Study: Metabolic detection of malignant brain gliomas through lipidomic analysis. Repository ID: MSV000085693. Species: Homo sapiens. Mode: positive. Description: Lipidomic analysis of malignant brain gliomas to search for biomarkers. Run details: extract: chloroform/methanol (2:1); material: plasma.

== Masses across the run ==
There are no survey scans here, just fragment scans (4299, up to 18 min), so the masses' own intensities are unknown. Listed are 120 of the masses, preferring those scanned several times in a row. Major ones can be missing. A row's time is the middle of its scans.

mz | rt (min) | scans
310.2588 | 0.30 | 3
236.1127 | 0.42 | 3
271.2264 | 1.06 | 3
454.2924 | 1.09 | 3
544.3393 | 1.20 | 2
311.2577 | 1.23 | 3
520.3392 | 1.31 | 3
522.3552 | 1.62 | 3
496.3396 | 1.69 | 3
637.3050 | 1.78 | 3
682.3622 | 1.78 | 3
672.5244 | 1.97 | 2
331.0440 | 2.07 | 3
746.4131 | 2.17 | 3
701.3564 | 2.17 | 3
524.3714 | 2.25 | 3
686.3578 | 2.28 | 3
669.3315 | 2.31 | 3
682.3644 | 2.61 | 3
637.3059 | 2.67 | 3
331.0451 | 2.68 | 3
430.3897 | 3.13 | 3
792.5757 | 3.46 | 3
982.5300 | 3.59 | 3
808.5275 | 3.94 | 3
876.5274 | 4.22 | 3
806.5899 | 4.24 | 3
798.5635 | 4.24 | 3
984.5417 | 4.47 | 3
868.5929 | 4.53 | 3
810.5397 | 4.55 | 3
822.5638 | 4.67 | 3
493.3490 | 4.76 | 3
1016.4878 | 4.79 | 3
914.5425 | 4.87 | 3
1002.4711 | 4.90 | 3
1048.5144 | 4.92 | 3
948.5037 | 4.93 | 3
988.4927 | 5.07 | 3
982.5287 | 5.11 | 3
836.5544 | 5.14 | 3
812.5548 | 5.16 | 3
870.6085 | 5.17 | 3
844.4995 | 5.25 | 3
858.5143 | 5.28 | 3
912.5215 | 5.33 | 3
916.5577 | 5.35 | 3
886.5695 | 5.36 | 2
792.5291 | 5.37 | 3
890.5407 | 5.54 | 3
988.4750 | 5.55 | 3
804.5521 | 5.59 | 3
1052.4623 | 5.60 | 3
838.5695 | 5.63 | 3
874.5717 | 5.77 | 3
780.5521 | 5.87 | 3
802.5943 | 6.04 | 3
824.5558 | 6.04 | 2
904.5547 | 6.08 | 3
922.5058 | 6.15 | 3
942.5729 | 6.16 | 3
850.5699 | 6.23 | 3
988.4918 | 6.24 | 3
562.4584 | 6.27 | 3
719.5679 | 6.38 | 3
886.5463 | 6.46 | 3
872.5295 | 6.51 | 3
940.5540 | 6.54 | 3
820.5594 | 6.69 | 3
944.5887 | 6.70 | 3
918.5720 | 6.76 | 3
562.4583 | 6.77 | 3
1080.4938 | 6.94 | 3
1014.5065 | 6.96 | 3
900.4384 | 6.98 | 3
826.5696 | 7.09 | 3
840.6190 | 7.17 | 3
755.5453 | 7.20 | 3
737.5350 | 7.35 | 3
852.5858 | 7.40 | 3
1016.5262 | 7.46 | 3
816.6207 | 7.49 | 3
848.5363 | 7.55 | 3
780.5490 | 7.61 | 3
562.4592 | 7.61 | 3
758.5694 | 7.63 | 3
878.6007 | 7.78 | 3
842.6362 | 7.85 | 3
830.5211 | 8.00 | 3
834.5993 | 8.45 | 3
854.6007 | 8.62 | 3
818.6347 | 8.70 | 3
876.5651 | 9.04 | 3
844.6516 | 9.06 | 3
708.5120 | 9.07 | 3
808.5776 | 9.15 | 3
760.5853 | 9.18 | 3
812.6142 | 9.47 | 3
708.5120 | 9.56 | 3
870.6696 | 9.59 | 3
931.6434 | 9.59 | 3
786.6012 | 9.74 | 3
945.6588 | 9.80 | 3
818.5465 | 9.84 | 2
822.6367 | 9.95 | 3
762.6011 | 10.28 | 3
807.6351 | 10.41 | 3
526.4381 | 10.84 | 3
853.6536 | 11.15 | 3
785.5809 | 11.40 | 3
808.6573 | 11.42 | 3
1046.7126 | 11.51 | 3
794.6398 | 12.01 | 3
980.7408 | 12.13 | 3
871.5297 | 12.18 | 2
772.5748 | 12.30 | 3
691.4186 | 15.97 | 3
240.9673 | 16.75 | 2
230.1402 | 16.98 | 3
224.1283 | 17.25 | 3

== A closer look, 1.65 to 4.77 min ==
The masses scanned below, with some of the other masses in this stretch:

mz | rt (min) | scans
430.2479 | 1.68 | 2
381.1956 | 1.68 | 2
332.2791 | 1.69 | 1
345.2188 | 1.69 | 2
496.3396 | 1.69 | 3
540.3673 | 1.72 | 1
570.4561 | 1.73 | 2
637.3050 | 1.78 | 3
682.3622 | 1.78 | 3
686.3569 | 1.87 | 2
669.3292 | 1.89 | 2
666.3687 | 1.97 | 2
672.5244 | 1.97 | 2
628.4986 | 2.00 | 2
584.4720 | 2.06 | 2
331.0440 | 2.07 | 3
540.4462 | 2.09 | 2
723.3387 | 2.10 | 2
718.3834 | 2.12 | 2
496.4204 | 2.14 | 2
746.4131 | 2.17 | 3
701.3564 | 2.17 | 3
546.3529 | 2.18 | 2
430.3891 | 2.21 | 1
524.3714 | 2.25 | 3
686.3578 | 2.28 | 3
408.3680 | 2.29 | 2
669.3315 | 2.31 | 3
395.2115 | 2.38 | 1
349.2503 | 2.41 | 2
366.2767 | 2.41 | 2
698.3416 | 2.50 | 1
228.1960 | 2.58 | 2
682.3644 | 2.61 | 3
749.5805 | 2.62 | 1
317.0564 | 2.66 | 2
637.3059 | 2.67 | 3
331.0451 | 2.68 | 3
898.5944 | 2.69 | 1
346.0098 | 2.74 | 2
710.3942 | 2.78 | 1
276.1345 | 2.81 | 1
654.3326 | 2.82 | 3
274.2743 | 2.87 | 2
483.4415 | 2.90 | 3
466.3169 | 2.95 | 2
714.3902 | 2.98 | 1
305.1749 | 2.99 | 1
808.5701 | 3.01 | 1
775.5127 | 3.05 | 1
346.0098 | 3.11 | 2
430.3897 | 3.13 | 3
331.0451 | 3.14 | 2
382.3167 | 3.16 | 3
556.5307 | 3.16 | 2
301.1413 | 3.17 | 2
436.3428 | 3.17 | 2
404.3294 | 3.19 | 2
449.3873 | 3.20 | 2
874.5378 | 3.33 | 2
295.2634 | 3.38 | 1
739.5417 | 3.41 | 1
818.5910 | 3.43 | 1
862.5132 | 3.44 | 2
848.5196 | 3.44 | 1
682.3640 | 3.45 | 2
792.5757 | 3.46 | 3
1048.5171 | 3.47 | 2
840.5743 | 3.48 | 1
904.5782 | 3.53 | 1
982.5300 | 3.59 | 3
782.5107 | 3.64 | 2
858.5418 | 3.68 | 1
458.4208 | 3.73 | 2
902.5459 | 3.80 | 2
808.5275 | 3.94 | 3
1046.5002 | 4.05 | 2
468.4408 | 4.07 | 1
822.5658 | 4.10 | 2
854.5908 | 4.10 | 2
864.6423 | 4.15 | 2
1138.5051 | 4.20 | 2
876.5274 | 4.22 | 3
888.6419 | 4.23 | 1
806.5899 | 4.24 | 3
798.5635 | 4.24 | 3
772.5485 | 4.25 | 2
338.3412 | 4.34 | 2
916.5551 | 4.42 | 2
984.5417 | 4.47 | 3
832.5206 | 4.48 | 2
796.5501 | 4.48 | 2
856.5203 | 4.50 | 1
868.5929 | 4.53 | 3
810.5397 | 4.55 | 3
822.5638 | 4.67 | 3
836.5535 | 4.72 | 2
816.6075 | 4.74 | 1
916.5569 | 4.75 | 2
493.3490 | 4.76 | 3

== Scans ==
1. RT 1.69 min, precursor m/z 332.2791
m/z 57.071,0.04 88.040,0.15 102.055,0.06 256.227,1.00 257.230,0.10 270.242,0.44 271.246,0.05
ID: Ion C18H38NO4+, likely [M+H]+ of C18H37NO4; structure open. Class: Carboxylic acids and derivatives.
Fragment ions:
  270.242: C16H32NO2+
  256.227: C15H30NO2+
  102.055: C4H8NO2+
  88.040: C3H6NO2+

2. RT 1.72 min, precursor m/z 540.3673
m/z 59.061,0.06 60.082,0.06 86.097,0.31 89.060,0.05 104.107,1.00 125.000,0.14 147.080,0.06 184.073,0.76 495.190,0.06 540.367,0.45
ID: Ion C26H55NO8P+, likely [M+H]+ of C26H54NO8P; structure open. Class: Glycerophospholipids.
Fragment ions:
  540.367: precursor
  147.080: C10H11O+
  125.000: C2H6O4P+
  104.107: C5H14NO+
  89.060: C4H9O2+
  86.097: C5H12N+
  60.082: C3H10N+

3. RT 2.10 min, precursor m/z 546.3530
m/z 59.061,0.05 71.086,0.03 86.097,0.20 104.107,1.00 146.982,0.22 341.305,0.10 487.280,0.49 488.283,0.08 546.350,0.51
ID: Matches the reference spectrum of LPC 18:0: C26H54NO7P, ion [M+Na]+. The spectrum gives chain length, not branching or attachment site. Belongs to lysophosphatidylcholine.
Fragment ions:
  546.350: precursor
  487.280: C23H45NaO7P+
  341.305: C21H41O3+
  146.982: C2H5NaO4P+
  104.107: C5H14NO+
  86.097: C5H12N+
  71.086: C5H11+

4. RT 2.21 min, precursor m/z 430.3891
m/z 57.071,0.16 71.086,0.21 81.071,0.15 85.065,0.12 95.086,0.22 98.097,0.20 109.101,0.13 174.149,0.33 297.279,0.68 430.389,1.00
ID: Best ion formula, uncertain: C25H52NO4+.
Fragment ions:
  430.389: precursor
  297.279: C19H37O2+
  174.149: C9H20NO2+
  109.101: C8H13+
  98.097: C6H12N+
  95.086: C7H11+
  85.065: C5H9O+
  81.071: C6H9+
  71.086: C5H11+
  57.071: C4H9+

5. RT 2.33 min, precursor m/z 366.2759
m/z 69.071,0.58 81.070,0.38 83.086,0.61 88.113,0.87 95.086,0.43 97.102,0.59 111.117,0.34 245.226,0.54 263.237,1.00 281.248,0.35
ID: Best ion formula, uncertain: C19H41ClNO3+. Another ion of the same compound would help confirm this.
Fragment ions:
  111.117: C8H15+
  97.102: C7H13+
  95.086: C7H11+
  83.086: C6H11+
  81.070: C6H9+
  69.071: C5H9+

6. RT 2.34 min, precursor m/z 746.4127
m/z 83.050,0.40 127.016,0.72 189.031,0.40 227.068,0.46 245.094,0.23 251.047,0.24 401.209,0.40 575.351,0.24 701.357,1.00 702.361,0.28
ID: Neutral losses: C2H7N to 701.357. Formula: undetermined. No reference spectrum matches.

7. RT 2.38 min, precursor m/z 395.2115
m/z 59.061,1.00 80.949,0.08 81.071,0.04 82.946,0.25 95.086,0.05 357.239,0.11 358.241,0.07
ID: By mass alone: 59.061 C2H7N2+. Candidate ion formulas, none certain: C27H27N2O+ 0.19. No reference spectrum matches.

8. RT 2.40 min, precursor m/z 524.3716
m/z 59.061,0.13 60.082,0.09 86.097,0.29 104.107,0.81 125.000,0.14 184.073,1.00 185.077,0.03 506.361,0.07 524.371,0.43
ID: This mass peaks at the same time as that of scan 3, and the two masses fit one molecule, C26H54NO7P, as [M+Na]+ there and [M+H]+ here. Level 3: LPC 18:0 | C26H54NO7P | [M+H]+.
Fragment ions:
  524.371: precursor
  506.361: C26H53NO6P+
  125.000: C2H6O4P+
  104.107: C5H14NO+
  86.097: C5H12N+
  60.082: C3H10N+

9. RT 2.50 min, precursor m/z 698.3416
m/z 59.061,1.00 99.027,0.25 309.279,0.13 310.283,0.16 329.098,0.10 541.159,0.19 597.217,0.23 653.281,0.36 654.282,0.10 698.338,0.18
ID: Level 4: C37H44FN9O2S | [M+H]+.
Fragment ions:
  698.338: precursor
  653.281: C35H38FN8O2S+
  597.217: C31H30FN8O2S+
  541.159: C27H22FN8O2S+
  99.027: C5H7S+
  59.061: C2H7N2+

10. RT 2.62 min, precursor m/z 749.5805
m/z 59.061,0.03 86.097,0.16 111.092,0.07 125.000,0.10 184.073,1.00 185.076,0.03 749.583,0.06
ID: By mass alone: 111.092 C6H11N2+, 86.097 C5H12N+. Candidate ion formulas, none certain: C40H82N2O8P+ 0.43. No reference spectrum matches.

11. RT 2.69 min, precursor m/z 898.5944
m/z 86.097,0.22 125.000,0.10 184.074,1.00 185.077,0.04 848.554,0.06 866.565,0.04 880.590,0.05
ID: Probably PC 44:10;O, C52H84NO9P, as [M+H]+.
Fragment ions:
  880.590: C52H83NO8P+
  125.000: C2H6O4P+
  86.097: C5H12N+

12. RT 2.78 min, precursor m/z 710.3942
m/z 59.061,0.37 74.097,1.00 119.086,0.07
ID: By mass alone: 119.086 C9H11+, 74.097 C4H12N+, 59.061 C2H7N2+. Formula: undetermined. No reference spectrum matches.

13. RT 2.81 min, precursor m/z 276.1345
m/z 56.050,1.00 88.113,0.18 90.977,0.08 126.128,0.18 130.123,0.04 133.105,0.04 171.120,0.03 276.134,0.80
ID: By mass alone: 126.128 C8H16N+, 88.113 C5H14N+, 56.050 C3H6N+. Candidate ion formulas, none certain: C14H18N3O3+ 0.76. If right, neutral C14H17N3O3, [M+H]+. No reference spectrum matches.

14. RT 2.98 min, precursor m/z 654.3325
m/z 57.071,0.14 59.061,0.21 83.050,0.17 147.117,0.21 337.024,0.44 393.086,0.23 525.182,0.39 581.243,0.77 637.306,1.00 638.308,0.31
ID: Best ion formula, uncertain: C33H54NO8P2+.
Fragment ions:
  637.306: C33H51O8P2+
  581.243: C29H43O8P2+
  525.182: C25H35O8P2+
  393.086: C15H23O8P2+
  337.024: C11H15O8P2+
  147.117: C11H15+
  83.050: C5H7O+
  57.071: C4H9+
Ranked candidates for C33H50O8P2 [M+NH4]+:
  CC(C)(C)c1ccc(OP2(=O)OCC3(CO2)COP(=O)(Oc2ccc(C(C)(C)C)cc2C(C)(C)C)OC3)c(C(C)(C)C)c1 (0.51)
  none of these (0.49)

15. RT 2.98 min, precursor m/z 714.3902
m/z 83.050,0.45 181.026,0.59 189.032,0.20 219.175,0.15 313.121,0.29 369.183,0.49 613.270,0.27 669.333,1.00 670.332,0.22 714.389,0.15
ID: Neutral losses: C2H7N to 669.333. By mass alone: 83.050 C5H7O+. Formula: undetermined. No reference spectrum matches.

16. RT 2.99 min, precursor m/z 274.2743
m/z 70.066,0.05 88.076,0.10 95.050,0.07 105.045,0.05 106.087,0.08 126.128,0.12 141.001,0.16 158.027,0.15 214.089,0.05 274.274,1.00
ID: Composition C16H36NO2+; not identified further.

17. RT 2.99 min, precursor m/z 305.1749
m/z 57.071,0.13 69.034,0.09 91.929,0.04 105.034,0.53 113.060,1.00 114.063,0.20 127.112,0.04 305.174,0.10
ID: Composition C18H25O4+; not identified further.
Fragment ions:
  305.174: precursor
  113.060: C6H9O2+
  105.034: C7H5O+
  69.034: C4H5O+
  57.071: C4H9+

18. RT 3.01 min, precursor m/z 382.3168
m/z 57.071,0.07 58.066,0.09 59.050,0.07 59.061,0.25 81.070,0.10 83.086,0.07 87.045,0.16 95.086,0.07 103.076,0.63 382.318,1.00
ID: By mass alone: 95.086 C7H11+, 87.045 C4H7O2+, 83.086 C6H11+, 81.070 C6H9+, 59.061 C2H7N2+, 59.050 C3H7O+, 58.066 C3H8N+, 57.071 C4H9+. Candidate ion formulas, none certain: C20H40N5O2+ 0.36. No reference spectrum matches.

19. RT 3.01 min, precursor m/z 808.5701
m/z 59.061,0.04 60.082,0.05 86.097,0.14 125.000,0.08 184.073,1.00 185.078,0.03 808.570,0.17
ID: Ion C42H83NO11P+, likely [M+H]+ of C42H82NO11P; structure open. Class: Glycerophospholipids.
Fragment ions:
  808.570: precursor
  125.000: C2H6O4P+
  86.097: C5H12N+
  60.082: C3H10N+

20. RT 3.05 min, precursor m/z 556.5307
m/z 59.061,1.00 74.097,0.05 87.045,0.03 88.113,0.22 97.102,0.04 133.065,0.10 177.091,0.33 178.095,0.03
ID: By mass alone: 88.113 C5H14N+, 74.097 C4H12N+, 59.061 C2H7N2+. Formula: undetermined. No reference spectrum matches.

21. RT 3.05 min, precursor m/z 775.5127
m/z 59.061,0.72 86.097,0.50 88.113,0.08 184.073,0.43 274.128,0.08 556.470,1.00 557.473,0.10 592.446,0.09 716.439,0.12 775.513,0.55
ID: Neutral losses: C3H9N to 716.439. By mass alone: 88.113 C5H14N+, 86.097 C5H12N+, 59.061 C2H7N2+. Formula: undetermined. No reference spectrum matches.

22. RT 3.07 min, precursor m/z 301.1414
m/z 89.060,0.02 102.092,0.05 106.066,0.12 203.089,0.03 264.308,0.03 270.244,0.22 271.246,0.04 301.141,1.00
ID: By mass alone: 106.066 C7H8N+, 89.060 C4H9O2+. Formula: undetermined. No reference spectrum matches.

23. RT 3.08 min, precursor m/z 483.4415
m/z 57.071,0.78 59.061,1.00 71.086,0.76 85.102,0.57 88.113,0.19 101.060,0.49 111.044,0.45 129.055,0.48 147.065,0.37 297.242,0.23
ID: Ion C30H59O4+, likely [M+H]+ of C30H58O4; structure open. Class: Fatty Acyls. A better scan would help confirm this.
Fragment ions:
  297.242: C18H33O3+
  147.065: C6H11O4+
  129.055: C6H9O3+
  111.044: C6H7O2+
  101.060: C5H9O2+
  85.102: C6H13+
  71.086: C5H11+
  57.071: C4H9+
Ranked candidates for C30H58O4 [M+H]+:
  bis(10-methylundecyl) hexanedioate, CC(C)CCCCCCCCCOC(=O)CCCCC(=O)OCCCCCCCCCC(C)C (0.19)
  didodecyl hexanedioate, CCCCCCCCCCCCOC(=O)CCCCC(=O)OCCCCCCCCCCCC (0.07)
  bis(2-ethyldecyl) hexanedioate, CCCCCCCCC(CC)COC(=O)CCCCC(=O)OCC(CC)CCCCCCCC (0.04)
  bis(2-butyloctyl) hexanedioate, CCCCCCC(CCCC)COC(=O)CCCCC(=O)OCC(CCCC)CCCCCC (0.04)
  none of these (0.66)

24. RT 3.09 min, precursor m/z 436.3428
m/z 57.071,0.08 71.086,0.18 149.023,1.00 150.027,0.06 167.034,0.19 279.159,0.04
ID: Ion C26H46NO4+, likely [M+NH4]+ of C26H42O4; structure open. Class: Benzene and substituted derivatives.
Fragment ions:
  279.159: C16H23O4+
  167.034: C8H7O4+
  149.023: C8H5O3+
  71.086: C5H11+
  57.071: C4H9+
Ranked candidates for C26H42O4 [M+NH4]+:
  Dinonyl phthalate, CCCCCCCCCOC(=O)c1ccccc1C(=O)OCCCCCCCCC (0.11)
  Octyl decyl phthalate, CCCCCCCCCCOC(=O)c1ccccc1C(=O)OCCCCCCCC (0.05)
  1-O-heptyl 2-O-undecyl benzene-1,2-dicarboxylate, CCCCCCCCCCCOC(=O)c1ccccc1C(=O)OCCCCCCC (0.04)
  bis(2-ethylheptyl) benzene-1,2-dicarboxylate, CCCCCC(CC)COC(=O)c1ccccc1C(=O)OCC(CC)CCCCC (0.03)
  none of these (0.77)

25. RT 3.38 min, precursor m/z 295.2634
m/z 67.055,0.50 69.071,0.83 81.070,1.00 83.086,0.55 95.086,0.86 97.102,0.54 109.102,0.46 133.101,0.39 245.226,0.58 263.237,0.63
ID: Tentatively the lipid FA 18:1;O methyl ester (C19H36O3, [M+H-H2O]+).
Fragment ions:
  263.237: C18H31O+
  245.226: C18H29+
  133.101: C10H13+
  109.102: C8H13+
  97.102: C7H13+
  95.086: C7H11+
  83.086: C6H11+
  81.070: C6H9+
  69.071: C5H9+
  67.055: C5H7+

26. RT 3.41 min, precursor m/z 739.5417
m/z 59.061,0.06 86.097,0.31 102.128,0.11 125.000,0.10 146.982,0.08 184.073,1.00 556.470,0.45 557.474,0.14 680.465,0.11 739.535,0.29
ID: Composition C39H77N2NaO7P+; not identified further. Class: Sphingolipids.
Fragment ions:
  739.535: precursor
  680.465: C36H68NNaO7P+
  146.982: C2H5NaO4P+
  102.128: C6H16N+
  86.097: C5H12N+
  59.061: C2H7N2+

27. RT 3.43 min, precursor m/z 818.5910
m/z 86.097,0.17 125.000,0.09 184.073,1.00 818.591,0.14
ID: Tentatively the lipid PC 36:2;O2 (C44H84NO10P, [M+H]+).
Fragment ions:
  818.591: precursor
  125.000: C2H6O4P+
  86.097: C5H12N+

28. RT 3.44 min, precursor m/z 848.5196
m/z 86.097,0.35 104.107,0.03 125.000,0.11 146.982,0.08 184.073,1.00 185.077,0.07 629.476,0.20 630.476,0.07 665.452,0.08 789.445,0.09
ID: Composition C48H76NNaO8P+; not identified further. Class: Glycerophospholipids. Another ion of the same compound would help confirm this.
Fragment ions:
  789.445: C45H67NaO8P+
  146.982: C2H5NaO4P+
  86.097: C5H12N+

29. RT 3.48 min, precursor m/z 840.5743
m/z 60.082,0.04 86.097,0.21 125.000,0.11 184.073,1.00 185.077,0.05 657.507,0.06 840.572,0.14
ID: Appears at about the same time as scan 27, and together they fit one molecule, C44H84NO10P, as [M+H]+ there and [M+Na]+ here. Without that clue: Tentatively the lipid PS 40:4 (C46H82NO10P, [M+H]+). This spectrum alone may not be enough to confirm it.
Fragment ions:
  840.572: precursor
  125.000: C2H6O4P+
  86.097: C5H12N+
  60.082: C3H10N+

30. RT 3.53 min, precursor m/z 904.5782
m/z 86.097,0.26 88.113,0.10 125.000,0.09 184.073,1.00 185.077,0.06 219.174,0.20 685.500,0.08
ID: By mass alone: 88.113 C5H14N+, 86.097 C5H12N+. Formula: undetermined. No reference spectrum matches.

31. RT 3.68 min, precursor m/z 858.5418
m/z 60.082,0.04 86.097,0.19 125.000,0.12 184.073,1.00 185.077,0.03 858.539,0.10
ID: Best ion formula, uncertain: C43H82NNaO12P+. Another ion of the same compound would help confirm this.
Fragment ions:
  86.097: C5H12N+

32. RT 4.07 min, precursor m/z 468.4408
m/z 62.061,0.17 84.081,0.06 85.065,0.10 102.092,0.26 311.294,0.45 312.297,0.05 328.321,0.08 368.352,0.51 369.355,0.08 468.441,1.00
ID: Ion C29H58NO3+, likely [M+H]+ of C29H57NO3; structure open.
Fragment ions:
  468.441: precursor
  368.352: C23H46NO2+
  328.321: C20H42NO2+
  311.294: C20H39O2+
  102.092: C5H12NO+
  85.065: C5H9O+
  84.081: C5H10N+
  62.061: C2H8NO+
Ranked candidates for C29H57NO3 [M+H]+:
  CCCCCCCCCCCCCCCCCC(=O)OCCN1C(C)(C)CC(O)CC1(C)C (0.49)
  none of these (0.51)

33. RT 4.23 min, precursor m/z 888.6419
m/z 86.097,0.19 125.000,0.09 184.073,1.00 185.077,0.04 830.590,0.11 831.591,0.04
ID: phosphatidylcholine; PC 44:7; C52H90NO8P; [M+H]+.
Fragment ions:
  830.590: C49H83O8P+•
  125.000: C2H6O4P+
  86.097: C5H12N+

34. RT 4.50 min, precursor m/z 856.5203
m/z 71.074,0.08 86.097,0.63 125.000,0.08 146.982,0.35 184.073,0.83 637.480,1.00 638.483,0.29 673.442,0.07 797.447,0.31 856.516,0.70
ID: Neutral losses: C3H9N to 797.447. By mass alone: 86.097 C5H12N+. Formula: undetermined. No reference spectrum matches.

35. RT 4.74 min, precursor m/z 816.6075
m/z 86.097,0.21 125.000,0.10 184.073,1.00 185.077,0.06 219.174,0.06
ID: Best ion formula, uncertain: C45H87NO9P+.
Fragment ions:
  219.174: C15H23O+
  125.000: C2H6O4P+
  86.097: C5H12N+

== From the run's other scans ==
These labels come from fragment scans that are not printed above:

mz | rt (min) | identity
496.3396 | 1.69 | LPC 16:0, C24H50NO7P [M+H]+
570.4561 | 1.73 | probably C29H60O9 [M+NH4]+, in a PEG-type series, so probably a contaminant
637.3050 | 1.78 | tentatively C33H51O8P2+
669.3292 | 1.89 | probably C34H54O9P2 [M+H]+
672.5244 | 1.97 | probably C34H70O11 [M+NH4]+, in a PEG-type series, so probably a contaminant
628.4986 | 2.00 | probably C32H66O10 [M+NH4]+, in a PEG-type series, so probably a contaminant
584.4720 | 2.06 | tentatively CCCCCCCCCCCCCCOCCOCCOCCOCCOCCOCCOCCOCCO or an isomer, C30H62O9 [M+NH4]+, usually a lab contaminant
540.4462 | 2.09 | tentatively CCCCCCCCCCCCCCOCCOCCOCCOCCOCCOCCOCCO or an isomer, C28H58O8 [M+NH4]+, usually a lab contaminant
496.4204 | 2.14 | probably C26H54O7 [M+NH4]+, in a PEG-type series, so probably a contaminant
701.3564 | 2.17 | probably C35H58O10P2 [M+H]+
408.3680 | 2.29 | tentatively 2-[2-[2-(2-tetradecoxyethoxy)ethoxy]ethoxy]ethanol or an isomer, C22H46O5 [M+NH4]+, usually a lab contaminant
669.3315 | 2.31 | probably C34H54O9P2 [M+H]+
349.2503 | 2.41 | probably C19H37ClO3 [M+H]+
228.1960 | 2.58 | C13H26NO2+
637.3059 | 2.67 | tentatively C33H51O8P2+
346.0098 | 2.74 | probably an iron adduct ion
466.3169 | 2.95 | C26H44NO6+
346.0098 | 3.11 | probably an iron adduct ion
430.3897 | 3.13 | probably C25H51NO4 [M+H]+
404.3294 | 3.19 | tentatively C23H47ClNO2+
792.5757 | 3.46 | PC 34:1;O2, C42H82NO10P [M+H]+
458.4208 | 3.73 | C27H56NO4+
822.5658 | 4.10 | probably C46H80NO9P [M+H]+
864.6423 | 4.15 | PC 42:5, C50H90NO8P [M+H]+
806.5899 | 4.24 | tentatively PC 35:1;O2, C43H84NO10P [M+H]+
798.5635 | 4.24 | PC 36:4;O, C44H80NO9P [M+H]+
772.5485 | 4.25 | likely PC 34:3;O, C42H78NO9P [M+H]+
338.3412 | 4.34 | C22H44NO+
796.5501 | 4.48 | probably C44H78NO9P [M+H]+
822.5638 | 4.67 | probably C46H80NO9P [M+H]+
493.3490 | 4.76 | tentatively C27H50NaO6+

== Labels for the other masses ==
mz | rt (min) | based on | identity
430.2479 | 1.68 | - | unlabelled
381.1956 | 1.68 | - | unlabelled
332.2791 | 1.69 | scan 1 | probably C18H37NO4 [M+H]+
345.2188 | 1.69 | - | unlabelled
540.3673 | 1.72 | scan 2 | probably C26H54NO8P [M+H]+
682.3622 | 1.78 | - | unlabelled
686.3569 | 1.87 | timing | probably [M+NH4]+ of the molecule that gives 669.3292 (C34H54O9P2)
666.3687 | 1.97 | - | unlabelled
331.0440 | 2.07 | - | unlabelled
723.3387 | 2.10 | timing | probably [M+Na]+ of the molecule that gives 701.3564 (C35H58O10P2)
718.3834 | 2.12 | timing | probably [M+NH4]+ of the molecule that gives 701.3564 (C35H58O10P2)
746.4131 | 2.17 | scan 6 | unlabelled
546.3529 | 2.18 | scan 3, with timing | probably [M+Na]+ of the molecule that gives 524.3714 (LPC 18:0)
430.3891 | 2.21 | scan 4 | tentatively C25H52NO4+
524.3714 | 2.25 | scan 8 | LPC 18:0, C26H54NO7P [M+H]+
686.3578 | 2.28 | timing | probably [M+NH4]+ of the molecule that gives 669.3315 (C34H54O9P2)
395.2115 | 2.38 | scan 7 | unlabelled
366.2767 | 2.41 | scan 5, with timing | probably [M+NH4]+ of the molecule that gives 349.2503 (C19H37ClO3)
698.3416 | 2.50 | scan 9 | probably C37H44FN9O2S [M+H]+
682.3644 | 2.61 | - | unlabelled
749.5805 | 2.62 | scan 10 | unlabelled
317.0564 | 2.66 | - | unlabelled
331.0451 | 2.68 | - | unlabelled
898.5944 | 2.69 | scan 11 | likely PC 44:10;O, C52H84NO9P [M+H]+
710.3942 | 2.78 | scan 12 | unlabelled
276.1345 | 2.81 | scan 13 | unlabelled
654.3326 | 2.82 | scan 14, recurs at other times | tentatively C33H54NO8P2+ (perhaps background, or a peak's tail)
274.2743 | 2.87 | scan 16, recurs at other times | probably C16H36NO2+ (perhaps background, or a peak's tail)
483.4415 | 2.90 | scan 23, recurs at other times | probably C30H58O4 [M+H]+ (perhaps background, or a peak's tail)
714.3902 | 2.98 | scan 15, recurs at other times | unlabelled (perhaps background, or a peak's tail)
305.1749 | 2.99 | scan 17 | C18H25O4+
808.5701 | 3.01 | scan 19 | probably C42H82NO11P [M+H]+
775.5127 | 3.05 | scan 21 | unlabelled
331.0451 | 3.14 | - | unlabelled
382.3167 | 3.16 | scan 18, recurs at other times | unlabelled (perhaps background, or a peak's tail)
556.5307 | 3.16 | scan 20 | unlabelled
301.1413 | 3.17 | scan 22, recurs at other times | unlabelled (perhaps background, or a peak's tail)
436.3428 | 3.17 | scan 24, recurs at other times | probably C26H42O4 [M+NH4]+ (perhaps background, or a peak's tail)
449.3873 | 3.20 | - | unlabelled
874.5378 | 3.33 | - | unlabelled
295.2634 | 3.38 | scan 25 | tentatively FA 18:1;O methyl ester, C19H36O3 [M+H-H2O]+
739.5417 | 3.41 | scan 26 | C39H77N2NaO7P+
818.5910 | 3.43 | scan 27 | tentatively PC 36:2;O2, C44H84NO10P [M+H]+
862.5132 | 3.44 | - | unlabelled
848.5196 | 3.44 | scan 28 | probably C48H76NNaO8P+
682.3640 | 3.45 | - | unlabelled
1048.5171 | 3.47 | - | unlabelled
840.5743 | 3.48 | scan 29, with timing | tentatively PS 40:4, C46H82NO10P [M+H]+, though it may just be [M+Na]+ of the molecule that gives 818.5910 (tentatively PC 36:2;O2)
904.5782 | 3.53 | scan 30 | unlabelled
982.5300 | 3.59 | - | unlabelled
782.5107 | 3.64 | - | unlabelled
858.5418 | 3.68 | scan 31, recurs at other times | tentatively C43H82NNaO12P+ (perhaps background, or a peak's tail)
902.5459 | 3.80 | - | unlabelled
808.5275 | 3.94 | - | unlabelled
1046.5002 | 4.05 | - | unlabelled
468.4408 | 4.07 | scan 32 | probably C29H57NO3 [M+H]+
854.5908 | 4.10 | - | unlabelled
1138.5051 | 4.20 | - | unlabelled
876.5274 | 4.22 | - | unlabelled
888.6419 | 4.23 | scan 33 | PC 44:7, C52H90NO8P [M+H]+
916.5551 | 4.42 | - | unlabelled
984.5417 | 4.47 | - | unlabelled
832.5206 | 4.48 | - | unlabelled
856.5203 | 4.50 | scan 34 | unlabelled
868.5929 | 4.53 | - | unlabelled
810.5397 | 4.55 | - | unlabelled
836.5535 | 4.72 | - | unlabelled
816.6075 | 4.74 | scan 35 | tentatively C45H87NO9P+
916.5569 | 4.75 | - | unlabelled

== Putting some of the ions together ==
- At 1.89 min, 2 masses probably come from one molecule, C34H54O9P2: 669.3292 [M+H]+ and 686.3569 [M+NH4]+.
- At 2.17 min, 3 masses probably come from one molecule, C35H58O10P2: 701.3564 [M+H]+, 723.3387 [M+Na]+ and 718.3834 [M+NH4]+.
- At 2.25 min, 2 masses probably come from one molecule, LPC 18:0 (C26H54NO7P): 524.3714 [M+H]+ and 546.3529 [M+Na]+.
- At 2.31 min, 2 masses probably come from one molecule, C34H54O9P2: 669.3315 [M+H]+ and 686.3578 [M+NH4]+.
- At 2.41 min, 2 masses probably come from one molecule, C19H37ClO3: 349.2503 [M+H]+ and 366.2767 [M+NH4]+.